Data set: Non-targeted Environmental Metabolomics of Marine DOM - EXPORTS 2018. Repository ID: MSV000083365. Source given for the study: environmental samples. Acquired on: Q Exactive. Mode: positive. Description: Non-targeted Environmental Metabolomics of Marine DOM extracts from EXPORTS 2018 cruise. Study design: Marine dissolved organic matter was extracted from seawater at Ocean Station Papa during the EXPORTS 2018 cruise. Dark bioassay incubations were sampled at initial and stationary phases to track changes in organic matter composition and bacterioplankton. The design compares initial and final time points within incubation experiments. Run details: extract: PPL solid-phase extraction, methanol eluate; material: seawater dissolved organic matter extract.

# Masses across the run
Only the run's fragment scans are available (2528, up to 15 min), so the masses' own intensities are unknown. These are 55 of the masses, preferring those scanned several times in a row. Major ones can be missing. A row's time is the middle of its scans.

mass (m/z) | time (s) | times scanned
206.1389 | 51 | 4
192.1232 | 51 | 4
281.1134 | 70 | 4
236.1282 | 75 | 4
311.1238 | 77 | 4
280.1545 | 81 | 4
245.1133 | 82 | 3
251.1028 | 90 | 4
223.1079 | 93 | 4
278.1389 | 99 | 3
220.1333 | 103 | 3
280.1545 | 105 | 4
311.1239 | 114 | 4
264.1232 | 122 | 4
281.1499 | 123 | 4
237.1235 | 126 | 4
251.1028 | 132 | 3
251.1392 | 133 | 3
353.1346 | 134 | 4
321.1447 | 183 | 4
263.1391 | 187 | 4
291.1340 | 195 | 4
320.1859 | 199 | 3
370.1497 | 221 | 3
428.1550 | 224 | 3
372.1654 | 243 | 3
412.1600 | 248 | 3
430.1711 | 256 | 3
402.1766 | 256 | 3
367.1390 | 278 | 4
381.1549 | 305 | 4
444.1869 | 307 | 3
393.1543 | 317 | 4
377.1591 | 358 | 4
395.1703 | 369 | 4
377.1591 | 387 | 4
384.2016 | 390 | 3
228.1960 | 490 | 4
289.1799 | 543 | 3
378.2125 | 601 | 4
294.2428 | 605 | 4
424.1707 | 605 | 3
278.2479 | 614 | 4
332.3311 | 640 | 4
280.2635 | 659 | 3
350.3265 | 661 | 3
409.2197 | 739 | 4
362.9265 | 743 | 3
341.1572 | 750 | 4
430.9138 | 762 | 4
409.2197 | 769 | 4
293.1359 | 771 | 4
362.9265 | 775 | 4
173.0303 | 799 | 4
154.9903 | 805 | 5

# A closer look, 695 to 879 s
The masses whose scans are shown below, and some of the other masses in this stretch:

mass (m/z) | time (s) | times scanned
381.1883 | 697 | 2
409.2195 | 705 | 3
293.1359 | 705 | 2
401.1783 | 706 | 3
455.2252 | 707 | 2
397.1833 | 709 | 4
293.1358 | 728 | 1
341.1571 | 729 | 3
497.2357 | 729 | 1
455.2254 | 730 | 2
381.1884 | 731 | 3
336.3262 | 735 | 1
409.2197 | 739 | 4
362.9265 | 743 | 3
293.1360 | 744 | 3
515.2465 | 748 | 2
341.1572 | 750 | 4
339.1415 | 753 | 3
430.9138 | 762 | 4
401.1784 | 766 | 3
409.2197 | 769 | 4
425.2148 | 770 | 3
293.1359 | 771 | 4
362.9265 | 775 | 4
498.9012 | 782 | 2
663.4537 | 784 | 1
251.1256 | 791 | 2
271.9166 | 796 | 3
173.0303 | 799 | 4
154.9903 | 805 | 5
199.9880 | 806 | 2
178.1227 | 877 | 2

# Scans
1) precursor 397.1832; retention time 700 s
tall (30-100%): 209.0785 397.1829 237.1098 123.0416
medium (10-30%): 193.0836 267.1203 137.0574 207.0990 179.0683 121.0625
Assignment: Ion C18H30NaO8+, likely [M+Na]+ of C18H30O8; structure open. Confidence 0.91.
Assigned peaks:
121.0625 = C6H10NaO+
123.0416 = C5H8NaO2+
137.0574 = C6H10NaO2+
179.0683 = C8H12NaO3+
193.0836 = C9H14NaO3+
207.0990 = C10H16NaO3+
209.0785 = C9H14NaO4+
237.1098 = C11H18NaO4+
267.1203 = C12H20NaO5+
397.1829 = precursor

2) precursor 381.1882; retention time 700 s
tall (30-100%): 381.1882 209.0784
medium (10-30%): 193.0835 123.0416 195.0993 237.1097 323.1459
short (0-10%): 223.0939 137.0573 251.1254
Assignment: Ion C18H30NaO7+, likely [M+Na]+ of C18H30O7; structure open. Confidence 0.96.
Assigned peaks:
123.0416 = C5H8NaO2+
137.0573 = C6H10NaO2+
193.0835 = C9H14NaO3+
195.0993 = C9H16NaO3+
209.0784 = C9H14NaO4+
223.0939 = C10H16NaO4+
237.1097 = C11H18NaO4+
251.1254 = C12H20NaO4+
323.1459 = C15H24NaO6+ loss of C3H6O
381.1882 = precursor

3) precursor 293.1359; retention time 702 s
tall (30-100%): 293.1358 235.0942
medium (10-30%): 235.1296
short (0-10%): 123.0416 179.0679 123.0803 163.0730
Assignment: Ion C14H22NaO5+, likely [M+Na]+ of C14H22O5; structure open. Confidence 0.97.
Assigned peaks:
123.0416 = C5H8NaO2+
163.0730 = C8H12NaO2+
179.0679 = C8H12NaO3+
235.0942 = C11H16NaO4+ loss of C3H6O
235.1296 = C12H20NaO3+ loss of C2H2O2
293.1358 = precursor

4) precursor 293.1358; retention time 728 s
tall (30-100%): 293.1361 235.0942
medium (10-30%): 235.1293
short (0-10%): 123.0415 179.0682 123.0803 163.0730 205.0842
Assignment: Ion C14H22NaO5+, likely [M+Na]+ of C14H22O5; structure open. Confidence 0.97.
Assigned peaks:
123.0415 = C5H8NaO2+
163.0730 = C8H12NaO2+
179.0682 = C8H12NaO3+
205.0842 = C10H14NaO3+ loss of C4H8O2
235.0942 = C11H16NaO4+ loss of C3H6O
293.1361 = precursor

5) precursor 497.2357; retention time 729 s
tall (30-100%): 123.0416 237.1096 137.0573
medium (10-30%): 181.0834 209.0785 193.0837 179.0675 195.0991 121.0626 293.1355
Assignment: Ion C23H38NaO10+, likely [M+Na]+ of C23H38O10; structure open. Confidence 0.91.
Assigned peaks:
121.0626 = C6H10NaO+
123.0416 = C5H8NaO2+
137.0573 = C6H10NaO2+
179.0675 = C8H12NaO3+
181.0834 = C8H14NaO3+
193.0837 = C9H14NaO3+
195.0991 = C9H16NaO3+
209.0785 = C9H14NaO4+
237.1096 = C11H18NaO4+
293.1355 = C14H22NaO5+

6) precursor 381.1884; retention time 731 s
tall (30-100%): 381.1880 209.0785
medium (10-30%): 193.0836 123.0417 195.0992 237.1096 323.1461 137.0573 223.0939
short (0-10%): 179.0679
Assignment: Ion C18H30NaO7+, likely [M+Na]+ of C18H30O7; structure open. Confidence 0.96.
Assigned peaks:
123.0417 = C5H8NaO2+
137.0573 = C6H10NaO2+
179.0679 = C8H12NaO3+
193.0836 = C9H14NaO3+
195.0992 = C9H16NaO3+
209.0785 = C9H14NaO4+
223.0939 = C10H16NaO4+
237.1096 = C11H18NaO4+
323.1461 = C15H24NaO6+ loss of C3H6O
381.1880 = precursor

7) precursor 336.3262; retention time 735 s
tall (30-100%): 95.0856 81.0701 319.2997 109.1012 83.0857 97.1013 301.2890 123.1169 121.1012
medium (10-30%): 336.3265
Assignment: Ion C22H42NO+, likely [M+H]+ of C22H41NO; structure open. Confidence 0.94.
Assigned peaks:
81.0701 = C6H9+
83.0857 = C6H11+
95.0856 = C7H11+
97.1013 = C7H13+
109.1012 = C8H13+
121.1012 = C9H13+
123.1169 = C9H15+
301.2890 = C22H37+ loss of H2O + NH3
319.2997 = C22H39O+ loss of NH3
336.3265 = precursor

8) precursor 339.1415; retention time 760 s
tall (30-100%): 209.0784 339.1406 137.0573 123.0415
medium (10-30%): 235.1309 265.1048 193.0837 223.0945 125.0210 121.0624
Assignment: Ion C15H24NaO7+, likely [M+Na]+ of C15H24O7; structure open. Confidence 0.90.
Assigned peaks:
121.0624 = C6H10NaO+
123.0415 = C5H8NaO2+
125.0210 = C4H6NaO3+
137.0573 = C6H10NaO2+
193.0837 = C9H14NaO3+
209.0784 = C9H14NaO4+
223.0945 = C10H16NaO4+
235.1309 = C12H20NaO3+
265.1048 = C12H18NaO5+ loss of C3H6O2
339.1406 = precursor

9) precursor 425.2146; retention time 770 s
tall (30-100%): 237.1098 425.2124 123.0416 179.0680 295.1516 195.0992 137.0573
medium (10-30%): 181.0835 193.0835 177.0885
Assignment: Ion C20H34NaO8+, likely [M+Na]+ of C20H34O8; structure open. Confidence 0.93.
Assigned peaks:
123.0416 = C5H8NaO2+
137.0573 = C6H10NaO2+
177.0885 = C9H14NaO2+
179.0680 = C8H12NaO3+
181.0835 = C8H14NaO3+
193.0835 = C9H14NaO3+
195.0992 = C9H16NaO3+
237.1098 = C11H18NaO4+
295.1516 = C14H24NaO5+
425.2124 = precursor

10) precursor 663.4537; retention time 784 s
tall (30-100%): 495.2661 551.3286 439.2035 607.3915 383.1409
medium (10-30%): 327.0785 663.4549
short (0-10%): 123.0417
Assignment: Level 2: Tris(2,4-di-tert-butylphenyl)phosphate | C42H63O4P | [M+H]+ | CC(C)(C)c1ccc(OP(=O)(Oc2ccc(C(C)(C)C)cc2C(C)(C)C)Oc2ccc(C(C)(C)C)cc2C(C)(C)C)c(C(C)(C)C)c1.
Assigned peaks:
383.1409 = C22H24O4P+
439.2035 = C26H32O4P+
495.2661 = C30H40O4P+
551.3286 = C34H48O4P+
607.3915 = C38H56O4P+ loss of C4H8
663.4549 = precursor

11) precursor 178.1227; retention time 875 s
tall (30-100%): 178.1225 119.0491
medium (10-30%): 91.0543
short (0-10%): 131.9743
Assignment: Ion formula C11H16NO+; adduct and structure open. Confidence 1.00.
Assigned peaks:
91.0543 = C7H7+ loss of C4H9NO
119.0491 = C8H7O+ loss of C3H9N
178.1225 = precursor
Structure candidates for C11H16NO [M]+, most likely first:
[(E)-2-(4-hydroxyphenyl)ethenyl]-trimethylazanium, C[N+](C)(C)C=Cc1ccc(O)cc1 (0.12)
trimethyl(phenacyl)azanium, C[N+](C)(C)CC(=O)c1ccccc1 (0.10)
trimethyl-(4-methylbenzoyl)azanium, Cc1ccc(C(=O)[N+](C)(C)C)cc1 (0.06)
(2-formylphenyl)methyl-trimethylazanium, C[N+](C)(C)Cc1ccccc1C=O (0.05)
something else (0.67)

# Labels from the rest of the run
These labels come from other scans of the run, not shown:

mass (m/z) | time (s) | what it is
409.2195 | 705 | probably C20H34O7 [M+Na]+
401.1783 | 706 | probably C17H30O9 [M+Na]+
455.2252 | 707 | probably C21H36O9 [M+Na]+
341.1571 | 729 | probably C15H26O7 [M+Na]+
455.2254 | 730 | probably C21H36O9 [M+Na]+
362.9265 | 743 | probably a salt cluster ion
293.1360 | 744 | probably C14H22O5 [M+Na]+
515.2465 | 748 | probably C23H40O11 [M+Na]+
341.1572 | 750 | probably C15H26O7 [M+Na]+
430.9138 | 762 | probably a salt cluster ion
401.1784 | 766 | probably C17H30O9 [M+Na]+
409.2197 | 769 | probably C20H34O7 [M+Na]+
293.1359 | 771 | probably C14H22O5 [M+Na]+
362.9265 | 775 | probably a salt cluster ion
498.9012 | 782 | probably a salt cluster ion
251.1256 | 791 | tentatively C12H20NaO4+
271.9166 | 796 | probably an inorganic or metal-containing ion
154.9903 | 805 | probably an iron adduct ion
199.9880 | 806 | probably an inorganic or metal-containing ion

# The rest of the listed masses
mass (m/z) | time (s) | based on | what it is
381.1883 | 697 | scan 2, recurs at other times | probably C18H30O7 [M+Na]+ (perhaps background, or a peak's tail)
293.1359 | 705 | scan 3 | probably C14H22O5 [M+Na]+
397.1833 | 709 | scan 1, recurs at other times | probably C18H30O8 [M+Na]+ (perhaps background, or a peak's tail)
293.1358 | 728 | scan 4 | probably C14H22O5 [M+Na]+
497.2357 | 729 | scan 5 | probably C23H38O10 [M+Na]+
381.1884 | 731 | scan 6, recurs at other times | probably C18H30O7 [M+Na]+ (perhaps background, or a peak's tail)
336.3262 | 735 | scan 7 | probably C22H41NO [M+H]+
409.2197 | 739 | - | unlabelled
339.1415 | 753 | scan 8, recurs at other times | probably C15H24O7 [M+Na]+ (perhaps background, or a peak's tail)
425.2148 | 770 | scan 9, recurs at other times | probably C20H34O8 [M+Na]+ (perhaps background, or a peak's tail)
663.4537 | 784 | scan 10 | putatively Tris(2,4-di-tert-butylphenyl)phosphate, C42H63O4P [M+H]+, usually a lab contaminant
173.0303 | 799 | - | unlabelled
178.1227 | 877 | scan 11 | C11H16NO+